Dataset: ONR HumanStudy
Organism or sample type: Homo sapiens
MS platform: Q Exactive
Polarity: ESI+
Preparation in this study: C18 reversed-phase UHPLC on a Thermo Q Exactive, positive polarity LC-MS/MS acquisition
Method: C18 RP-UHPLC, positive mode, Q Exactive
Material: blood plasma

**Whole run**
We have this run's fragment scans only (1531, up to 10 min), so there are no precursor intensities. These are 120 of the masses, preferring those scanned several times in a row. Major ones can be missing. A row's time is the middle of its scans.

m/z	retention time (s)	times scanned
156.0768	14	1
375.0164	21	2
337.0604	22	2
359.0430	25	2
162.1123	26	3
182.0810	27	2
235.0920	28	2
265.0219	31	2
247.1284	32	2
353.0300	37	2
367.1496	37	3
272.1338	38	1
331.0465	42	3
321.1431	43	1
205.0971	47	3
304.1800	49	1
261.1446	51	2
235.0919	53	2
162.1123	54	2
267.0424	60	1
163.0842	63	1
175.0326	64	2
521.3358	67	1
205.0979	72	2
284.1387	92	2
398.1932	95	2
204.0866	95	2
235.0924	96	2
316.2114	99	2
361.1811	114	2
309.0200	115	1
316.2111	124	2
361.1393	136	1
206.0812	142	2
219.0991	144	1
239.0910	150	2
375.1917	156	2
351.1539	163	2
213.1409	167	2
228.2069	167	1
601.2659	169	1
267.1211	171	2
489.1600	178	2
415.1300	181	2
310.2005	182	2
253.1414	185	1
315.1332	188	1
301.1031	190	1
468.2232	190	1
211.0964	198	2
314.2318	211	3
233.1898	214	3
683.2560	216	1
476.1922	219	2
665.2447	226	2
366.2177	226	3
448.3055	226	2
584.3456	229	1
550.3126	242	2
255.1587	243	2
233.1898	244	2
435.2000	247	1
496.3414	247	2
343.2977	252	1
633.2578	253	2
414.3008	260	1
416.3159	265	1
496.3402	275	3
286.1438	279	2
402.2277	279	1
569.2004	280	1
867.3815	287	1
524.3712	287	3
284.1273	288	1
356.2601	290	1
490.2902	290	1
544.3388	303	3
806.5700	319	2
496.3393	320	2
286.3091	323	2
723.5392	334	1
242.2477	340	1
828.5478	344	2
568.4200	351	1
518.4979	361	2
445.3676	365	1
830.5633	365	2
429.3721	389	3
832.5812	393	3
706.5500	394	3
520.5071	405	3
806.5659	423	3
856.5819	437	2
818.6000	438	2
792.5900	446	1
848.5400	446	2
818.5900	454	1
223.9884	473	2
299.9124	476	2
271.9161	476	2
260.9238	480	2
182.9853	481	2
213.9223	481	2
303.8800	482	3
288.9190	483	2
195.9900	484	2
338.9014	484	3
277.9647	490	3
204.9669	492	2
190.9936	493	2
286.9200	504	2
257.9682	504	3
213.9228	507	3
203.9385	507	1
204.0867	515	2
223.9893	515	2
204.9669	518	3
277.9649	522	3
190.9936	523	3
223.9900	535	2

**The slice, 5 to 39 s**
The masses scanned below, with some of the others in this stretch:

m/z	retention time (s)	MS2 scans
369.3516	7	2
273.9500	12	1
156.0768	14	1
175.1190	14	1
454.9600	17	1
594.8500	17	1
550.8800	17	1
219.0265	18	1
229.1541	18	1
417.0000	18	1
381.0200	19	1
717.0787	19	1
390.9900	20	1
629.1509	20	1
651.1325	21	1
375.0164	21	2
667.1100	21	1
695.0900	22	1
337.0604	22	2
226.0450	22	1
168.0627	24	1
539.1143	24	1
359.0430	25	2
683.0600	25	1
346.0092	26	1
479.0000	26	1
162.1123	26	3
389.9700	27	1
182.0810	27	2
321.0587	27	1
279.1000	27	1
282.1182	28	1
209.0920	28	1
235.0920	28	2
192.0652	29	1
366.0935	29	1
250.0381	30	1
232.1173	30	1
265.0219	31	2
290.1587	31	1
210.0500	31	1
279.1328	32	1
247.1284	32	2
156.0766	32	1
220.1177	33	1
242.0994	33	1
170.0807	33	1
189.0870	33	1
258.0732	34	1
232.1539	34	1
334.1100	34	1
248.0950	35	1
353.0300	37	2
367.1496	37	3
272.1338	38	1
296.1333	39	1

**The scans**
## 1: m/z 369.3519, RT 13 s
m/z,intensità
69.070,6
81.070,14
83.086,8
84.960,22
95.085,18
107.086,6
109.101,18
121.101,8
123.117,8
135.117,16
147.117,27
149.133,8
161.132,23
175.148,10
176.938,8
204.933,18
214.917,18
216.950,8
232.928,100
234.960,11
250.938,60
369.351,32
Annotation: C27H45+; most likely C27H48O2 as [M+H-2H2O]+. No structure assigned. Some main peaks are unassigned, so the spectrum may be mixed.

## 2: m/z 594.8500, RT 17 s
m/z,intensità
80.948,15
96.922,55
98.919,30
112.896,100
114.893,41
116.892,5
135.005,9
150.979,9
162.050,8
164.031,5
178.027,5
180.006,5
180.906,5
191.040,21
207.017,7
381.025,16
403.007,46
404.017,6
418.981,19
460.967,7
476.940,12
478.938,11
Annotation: Reads as inorganic or metal-containing ion. This scan alone may not settle the call. (p = 0.78)

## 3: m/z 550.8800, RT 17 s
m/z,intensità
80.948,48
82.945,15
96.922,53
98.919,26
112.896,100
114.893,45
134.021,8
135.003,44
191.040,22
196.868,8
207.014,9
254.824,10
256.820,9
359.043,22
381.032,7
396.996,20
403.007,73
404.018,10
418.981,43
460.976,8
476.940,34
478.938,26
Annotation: Reads as inorganic or metal-containing ion. (p = 0.80)

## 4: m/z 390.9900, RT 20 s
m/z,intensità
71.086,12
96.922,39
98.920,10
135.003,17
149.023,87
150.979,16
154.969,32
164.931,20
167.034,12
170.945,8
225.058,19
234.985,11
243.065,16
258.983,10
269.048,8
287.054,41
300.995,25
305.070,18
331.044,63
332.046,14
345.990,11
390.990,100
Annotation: Small ions: 71.086 C5H11+.

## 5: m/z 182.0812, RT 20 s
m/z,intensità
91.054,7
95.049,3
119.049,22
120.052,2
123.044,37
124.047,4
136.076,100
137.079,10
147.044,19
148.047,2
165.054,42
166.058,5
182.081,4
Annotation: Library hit: Tyrosine; C9H11NO3; [M+H]+; NC(Cc1ccc(O)cc1)C(=O)O.
Fragment ions:
91.054 C7H7+ (loss of C2H5NO3)
95.049 C6H7O+ (loss of C3H5NO2)
119.049 C8H7O+ (loss of CH5NO2)
123.044 C7H7O2+ (loss of C2H5NO)
136.076 C8H10NO+ (loss of CH2O2)
147.044 C9H7O2+ (loss of H2O + NH3)
165.054 C9H9O3+ (loss of NH3)
182.081 C9H12NO3+ (precursor)

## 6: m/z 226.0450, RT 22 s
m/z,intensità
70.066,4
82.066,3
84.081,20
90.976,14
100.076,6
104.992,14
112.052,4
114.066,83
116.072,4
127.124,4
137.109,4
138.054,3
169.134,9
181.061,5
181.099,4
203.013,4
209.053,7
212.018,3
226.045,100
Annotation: Comes out with scan 5, and the two masses fit one molecule, C9H11NO3, as [M+H]+ there and [M+2Na-H]+ here. Without that clue: Ranked ion formulas (unconfirmed): C8H8N3O5+ 0.11.

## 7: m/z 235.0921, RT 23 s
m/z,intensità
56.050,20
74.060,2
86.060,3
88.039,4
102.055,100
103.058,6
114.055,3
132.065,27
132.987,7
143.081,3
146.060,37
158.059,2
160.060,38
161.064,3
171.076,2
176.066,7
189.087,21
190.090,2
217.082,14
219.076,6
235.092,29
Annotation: [M+H]+ of C8H14N2O6; best candidate, uncertain: Ethylenediaminetriacetic acid, O=C(O)CNCCN(CC(=O)O)CC(=O)O. (p = 0.69). Class: Carboxylic acids and derivatives.
Structure candidates for C8H14N2O6 [M+H]+, most likely first:
Ethylenediaminetriacetic acid, O=C(O)CNCCN(CC(=O)O)CC(=O)O: 69%
none of these: 31%
Fragment ions:
56.050 C3H6N+
102.055 C4H8NO2+
132.065 C5H10NO3+
132.987 C2HN2O5+
160.060 C6H10NO4+ (loss of C2H5NO2)
189.087 C7H13N2O4+ (loss of CH2O2)
217.082 C8H13N2O5+ (loss of H2O)
235.092 C8H15N2O6+ (precursor)

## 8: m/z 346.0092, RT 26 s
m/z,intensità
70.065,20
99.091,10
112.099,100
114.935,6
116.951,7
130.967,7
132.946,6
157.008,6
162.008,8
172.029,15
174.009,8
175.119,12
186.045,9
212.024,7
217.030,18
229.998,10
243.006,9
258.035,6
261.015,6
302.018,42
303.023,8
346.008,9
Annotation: Precursor loses CO2 to 302.018. Small ions: 99.091 C5H11N2+, 70.065 C4H8N+.

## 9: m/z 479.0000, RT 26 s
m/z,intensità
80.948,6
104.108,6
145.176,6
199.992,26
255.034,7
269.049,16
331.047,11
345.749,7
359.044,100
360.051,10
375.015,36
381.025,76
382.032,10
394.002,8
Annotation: Precursor loses H3PO4 to 381.025. Small ions: 104.108 C5H14NO+.

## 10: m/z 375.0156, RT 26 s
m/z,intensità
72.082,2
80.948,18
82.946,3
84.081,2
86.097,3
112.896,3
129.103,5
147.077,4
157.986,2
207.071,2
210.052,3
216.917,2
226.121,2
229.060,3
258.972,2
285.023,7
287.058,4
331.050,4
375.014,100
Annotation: Reads as inorganic or metal-containing ion. This scan alone may not settle the call. (p = 0.72)

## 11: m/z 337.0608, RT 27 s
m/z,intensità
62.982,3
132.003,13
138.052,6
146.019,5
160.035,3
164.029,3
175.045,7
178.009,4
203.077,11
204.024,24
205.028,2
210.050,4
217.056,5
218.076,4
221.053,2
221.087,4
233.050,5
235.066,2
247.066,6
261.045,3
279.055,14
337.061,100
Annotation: Unassigned.

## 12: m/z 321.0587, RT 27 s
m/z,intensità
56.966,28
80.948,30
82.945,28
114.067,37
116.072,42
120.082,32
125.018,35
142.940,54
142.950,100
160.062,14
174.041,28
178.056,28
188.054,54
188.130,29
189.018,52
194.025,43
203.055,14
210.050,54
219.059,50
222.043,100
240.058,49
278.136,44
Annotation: Precursor loses C5H8O4 to 189.018.

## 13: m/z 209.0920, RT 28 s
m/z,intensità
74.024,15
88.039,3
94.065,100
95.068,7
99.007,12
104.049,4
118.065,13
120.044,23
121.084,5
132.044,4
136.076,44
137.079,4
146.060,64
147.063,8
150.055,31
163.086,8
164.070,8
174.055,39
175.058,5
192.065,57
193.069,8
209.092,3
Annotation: Kynurenine, C10H12N2O3, [M+H]+, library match (level 2). SMILES Nc1ccccc1C(=O)CC(N)C(=O)O No standard was run, so an isomer is possible.
Fragment ions:
74.024 C2H4NO2+
88.039 C3H6NO2+
94.065 C6H8N+ (piece *c1ccccc1N)
99.007 C4H3O3+
104.049 C7H6N+
118.065 C8H8N+ (loss of C2H5NO3)
120.044 C7H6NO+ (piece *C(=O)c1ccccc1N)
132.044 C8H6NO+ (loss of C2H7NO2)
136.076 C8H10NO+ (piece *CC(=O)c1ccccc1N)
146.060 C9H8NO+ (loss of CH5NO2)
150.055 C8H8NO2+ (loss of C2H5NO)
163.086 C9H11N2O+ (loss of CH2O2)
164.070 C9H10NO2+ (loss of CH3NO)
174.055 C10H8NO2+ (loss of H2O + NH3)
192.065 C10H10NO3+ (loss of NH3)
209.092 C10H13N2O3+ (precursor)

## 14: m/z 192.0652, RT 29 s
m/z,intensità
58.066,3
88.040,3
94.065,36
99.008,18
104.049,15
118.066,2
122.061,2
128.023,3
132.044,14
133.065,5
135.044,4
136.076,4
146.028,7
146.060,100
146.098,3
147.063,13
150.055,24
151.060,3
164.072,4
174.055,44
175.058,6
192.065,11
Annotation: Appears at about the same time as scan 13, and the two masses fit one molecule, C10H12N2O3, as [M+H]+ there and [M+H-NH3]+ here. So this ion is probably C10H10NO3+.
Fragment ions:
94.065 C6H8N+ (loss of C4H2O3)
99.008 C4H3O3+ (loss of C6H7N)
104.049 C7H6N+ (loss of C3H4O3)
132.044 C8H6NO+ (loss of C2H4O2)
133.065 C9H9O+ (loss of CHNO2)
136.076 C8H10NO+ (loss of C2O2)
146.060 C9H8NO+ (loss of CH2O2)
150.055 C8H8NO2+ (loss of C2H2O)
174.055 C10H8NO2+ (loss of H2O)
192.065 C10H10NO3+ (precursor)

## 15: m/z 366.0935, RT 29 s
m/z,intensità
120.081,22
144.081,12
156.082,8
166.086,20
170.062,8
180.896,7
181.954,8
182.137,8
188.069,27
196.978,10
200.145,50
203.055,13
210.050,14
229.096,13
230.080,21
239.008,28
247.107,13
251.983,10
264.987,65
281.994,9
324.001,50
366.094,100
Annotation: Small ions: 144.081 C10H10N+, 120.081 C8H10N+.

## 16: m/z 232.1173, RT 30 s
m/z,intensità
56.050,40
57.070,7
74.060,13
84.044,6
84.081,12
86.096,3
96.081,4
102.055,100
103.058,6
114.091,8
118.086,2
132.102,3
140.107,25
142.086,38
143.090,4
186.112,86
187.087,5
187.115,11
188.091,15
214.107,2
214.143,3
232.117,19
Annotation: C10H18NO5+; most likely C10H17NO5 as [M+H]+. No structure assigned. (p = 0.97).
Fragment ions:
56.050 C3H6N+
57.070 C4H9+
74.060 C3H8NO+
84.044 C4H6NO+
84.081 C5H10N+
102.055 C4H8NO2+
114.091 C6H12NO+
140.107 C8H14NO+ (loss of C2H4O4)
142.086 C7H12NO2+ (loss of C3H6O3)
186.112 C9H16NO3+ (loss of CH2O2)
188.091 C8H14NO4+ (loss of C2H4O)
232.117 C10H18NO5+ (precursor)

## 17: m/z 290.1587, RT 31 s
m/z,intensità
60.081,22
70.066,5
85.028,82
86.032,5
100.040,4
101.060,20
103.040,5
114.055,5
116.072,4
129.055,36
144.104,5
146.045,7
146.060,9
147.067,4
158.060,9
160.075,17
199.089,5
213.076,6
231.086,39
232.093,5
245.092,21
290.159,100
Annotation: Level 3: CAR 6:1;O2 | C13H23NO6 | [M+H]+. Only the carbons, unsaturation and extra oxygens of the chain are known.
Fragment ions:
60.081 C3H10N+
70.066 C4H8N+
85.028 C4H5O2+
100.040 C4H6NO2+
101.060 C5H9O2+
103.040 C4H7O3+
114.055 C5H8NO2+
129.055 C6H9O3+
146.045 C5H8NO4+
146.060 C9H8NO+
158.060 C10H8NO+
160.075 C10H10NO+
213.076 C10H13O5+
231.086 C10H15O6+ (loss of C3H9N)
290.159 C13H24NO6+ (precursor)

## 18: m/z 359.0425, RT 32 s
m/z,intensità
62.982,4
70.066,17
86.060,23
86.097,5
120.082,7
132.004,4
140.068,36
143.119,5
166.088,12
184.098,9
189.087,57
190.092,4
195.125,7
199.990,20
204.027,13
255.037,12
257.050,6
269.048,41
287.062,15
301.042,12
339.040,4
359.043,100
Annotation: Small ions: 143.119 C7H15N2O+, 86.097 C5H12N+, 86.060 C4H8NO+, 70.066 C4H8N+.

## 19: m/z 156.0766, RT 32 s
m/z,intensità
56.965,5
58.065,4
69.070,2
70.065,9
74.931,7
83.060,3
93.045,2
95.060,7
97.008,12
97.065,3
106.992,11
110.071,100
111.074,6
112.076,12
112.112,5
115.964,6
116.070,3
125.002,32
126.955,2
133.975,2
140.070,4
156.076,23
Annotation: [M+H]+ of C6H9N3O2, probably histidine, NC(Cc1c[nH]cn1)C(=O)O. (p = 0.75). Class: Carboxylic acids and derivatives.
Structure candidates for C6H9N3O2 [M+H]+, most likely first:
histidine, NC(Cc1c[nH]cn1)C(=O)O: 75%
none of these: 25%
Fragment ions:
58.065 C3H8N+ (loss of C3H2N2O2)
70.065 C4H8N+ (loss of C2H2N2O2)
95.060 C5H7N2+ (loss of CH3NO2)
110.071 C5H8N3+ histidine immonium
156.076 C6H10N3O2+ (precursor)

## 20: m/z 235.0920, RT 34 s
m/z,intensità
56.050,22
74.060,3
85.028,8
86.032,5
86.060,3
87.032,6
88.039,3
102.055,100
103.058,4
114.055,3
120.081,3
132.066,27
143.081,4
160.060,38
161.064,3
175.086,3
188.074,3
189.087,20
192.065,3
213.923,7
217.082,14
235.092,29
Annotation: [M+H]+ of C8H14N2O6; best candidate, uncertain: Ethylenediaminetriacetic acid, O=C(O)CNCCN(CC(=O)O)CC(=O)O. (p = 0.70).
Structure candidates for C8H14N2O6 [M+H]+, most likely first:
Ethylenediaminetriacetic acid, O=C(O)CNCCN(CC(=O)O)CC(=O)O: 70%
none of these: 30%
Fragment ions:
56.050 C3H6N+
85.028 C4H5O2+
102.055 C4H8NO2+
132.066 C5H10NO3+
143.081 C6H11N2O2+ (loss of C2H4O4)
160.060 C6H10NO4+ (loss of C2H5NO2)
189.087 C7H13N2O4+ (loss of CH2O2)
217.082 C8H13N2O5+ (loss of H2O)
235.092 C8H15N2O6+ (precursor)

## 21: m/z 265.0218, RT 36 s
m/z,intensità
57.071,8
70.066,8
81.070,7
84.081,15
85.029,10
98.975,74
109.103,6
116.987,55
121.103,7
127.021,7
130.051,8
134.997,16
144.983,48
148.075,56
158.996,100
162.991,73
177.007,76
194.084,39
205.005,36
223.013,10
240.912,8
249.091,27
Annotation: Likely calcium adduct ion: CaC5H14O8Na+. (p = 0.74)

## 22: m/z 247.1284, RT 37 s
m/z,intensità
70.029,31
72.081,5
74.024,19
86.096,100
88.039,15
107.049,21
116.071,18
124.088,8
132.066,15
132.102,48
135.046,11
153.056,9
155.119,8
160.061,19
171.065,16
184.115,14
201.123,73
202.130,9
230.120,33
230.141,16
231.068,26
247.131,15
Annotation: C10H19N2O5+; most likely C10H18N2O5 as [M+H]+. No structure assigned. (p = 0.82). Class: Carboxylic acids and derivatives.
Structure candidates for C10H18N2O5 [M+H]+, most likely first:
Asp-Ile, CCC(C)C(NC(=O)C(N)CC(=O)O)C(=O)O: 39%
beta-Aspartylleucine, CC(C)CC(NC(=O)CC(N)C(=O)O)C(=O)O: 11%
beta-Asp-Ile, CCC(C)C(NC(=O)CC(N)C(=O)O)C(=O)O: 6%
Leu-Asp, CC(C)CC(N)C(=O)NC(CC(=O)O)C(=O)O: 5%
aspartylleucine, CC(C)CC(NC(=O)C(N)CC(=O)O)C(=O)O: 4%
none of these: 35%
Fragment ions:
70.029 C3H4NO+
72.081 C4H10N+
74.024 C2H4NO2+
86.096 C5H12N+
88.039 C3H6NO2+
107.049 C7H7O+
116.071 C5H10NO2+
132.066 C5H10NO3+
132.102 C6H14NO2+
160.061 C6H10NO4+ (loss of C4H9NO)
171.065 C8H11O4+ (loss of C2H8N2O)
201.123 C9H17N2O3+ (loss of CH2O2)
247.131 C10H19N2O5+ (precursor)

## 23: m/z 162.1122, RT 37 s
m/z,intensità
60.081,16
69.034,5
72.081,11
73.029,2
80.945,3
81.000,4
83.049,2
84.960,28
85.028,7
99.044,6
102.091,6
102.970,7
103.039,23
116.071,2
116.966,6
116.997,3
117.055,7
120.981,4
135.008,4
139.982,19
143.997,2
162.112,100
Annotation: The ion is C7H16NO3+. (p = 0.95).
Fragment ions:
60.081 C3H10N+
69.034 C4H5O+
72.081 C4H10N+ (loss of C3H6O3)
73.029 C3H5O2+ (loss of C4H11NO)
83.049 C5H7O+
85.028 C4H5O2+
99.044 C5H7O2+
102.091 C5H12NO+ (loss of C2H4O2)
103.039 C4H7O3+ (loss of C3H9N)
116.071 C5H10NO2+ (loss of C2H6O)
117.055 C5H9O3+ (loss of C2H7N)
162.112 C7H16NO3+ (precursor)

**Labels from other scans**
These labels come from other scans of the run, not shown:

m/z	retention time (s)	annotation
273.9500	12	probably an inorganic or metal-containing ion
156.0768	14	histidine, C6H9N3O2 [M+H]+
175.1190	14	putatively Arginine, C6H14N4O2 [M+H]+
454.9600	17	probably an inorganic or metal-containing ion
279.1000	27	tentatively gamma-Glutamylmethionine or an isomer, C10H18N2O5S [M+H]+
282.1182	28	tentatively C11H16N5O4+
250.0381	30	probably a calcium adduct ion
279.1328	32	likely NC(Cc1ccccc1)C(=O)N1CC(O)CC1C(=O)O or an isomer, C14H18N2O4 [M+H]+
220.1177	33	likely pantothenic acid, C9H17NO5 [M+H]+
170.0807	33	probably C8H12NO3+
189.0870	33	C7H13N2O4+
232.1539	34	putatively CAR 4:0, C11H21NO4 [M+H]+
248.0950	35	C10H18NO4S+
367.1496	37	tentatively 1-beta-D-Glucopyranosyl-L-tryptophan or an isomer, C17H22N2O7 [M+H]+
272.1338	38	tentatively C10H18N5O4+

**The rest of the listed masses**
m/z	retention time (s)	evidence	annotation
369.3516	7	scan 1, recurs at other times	probably C27H48O2 [M+H-2H2O]+ (the spectrum may be mixed) (perhaps background, or a peak's tail)
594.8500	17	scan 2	probably an inorganic or metal-containing ion
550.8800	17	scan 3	probably an inorganic or metal-containing ion
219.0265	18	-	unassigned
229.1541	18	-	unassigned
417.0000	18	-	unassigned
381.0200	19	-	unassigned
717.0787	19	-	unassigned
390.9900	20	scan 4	unassigned
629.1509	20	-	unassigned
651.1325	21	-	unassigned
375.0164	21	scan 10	probably an inorganic or metal-containing ion
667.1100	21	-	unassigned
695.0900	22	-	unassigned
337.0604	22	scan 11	unassigned
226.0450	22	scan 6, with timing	probably [M+2Na-H]+ of the molecule that gives 182.0810 (putatively Tyrosine)
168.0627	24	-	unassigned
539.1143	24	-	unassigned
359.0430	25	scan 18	unassigned
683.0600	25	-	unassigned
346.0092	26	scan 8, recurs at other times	unassigned (perhaps background, or a peak's tail)
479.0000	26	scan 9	unassigned
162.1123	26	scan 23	C7H16NO3+
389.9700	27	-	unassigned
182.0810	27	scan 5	putatively Tyrosine, C9H11NO3 [M+H]+
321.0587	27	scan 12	unassigned
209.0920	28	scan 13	putatively Kynurenine, C10H12N2O3 [M+H]+
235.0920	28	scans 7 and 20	tentatively Ethylenediaminetriacetic acid, C8H14N2O6 [M+H]+
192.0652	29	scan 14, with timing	probably [M+H-NH3]+ of the molecule that gives 209.0920 (putatively Kynurenine)
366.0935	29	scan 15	unassigned
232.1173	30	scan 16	probably C10H17NO5 [M+H]+
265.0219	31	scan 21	probably a calcium adduct ion
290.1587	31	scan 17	CAR 6:1;O2, C13H23NO6 [M+H]+
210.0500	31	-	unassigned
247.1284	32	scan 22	probably C10H18N2O5 [M+H]+
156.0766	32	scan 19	likely histidine, C6H9N3O2 [M+H]+
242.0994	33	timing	probably [M+Na]+ of the molecule that gives 220.1177 (likely pantothenic acid)
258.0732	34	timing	probably [M+K]+ of the molecule that gives 220.1177 (likely pantothenic acid)
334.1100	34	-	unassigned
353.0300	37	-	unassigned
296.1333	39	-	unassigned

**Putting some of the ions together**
- At 27 s, 2 masses probably come from one molecule, putatively Tyrosine (C9H11NO3): 182.0810 [M+H]+ and 226.0450 [M+2Na-H]+.
- At 28 s, 2 masses probably come from one molecule, putatively Kynurenine (C10H12N2O3): 209.0920 [M+H]+ and 192.0652 [M+H-NH3]+.
- At 33 s, 3 masses probably come from one molecule, likely pantothenic acid (C9H17NO5): 220.1177 [M+H]+, 242.0994 [M+Na]+ and 258.0732 [M+K]+.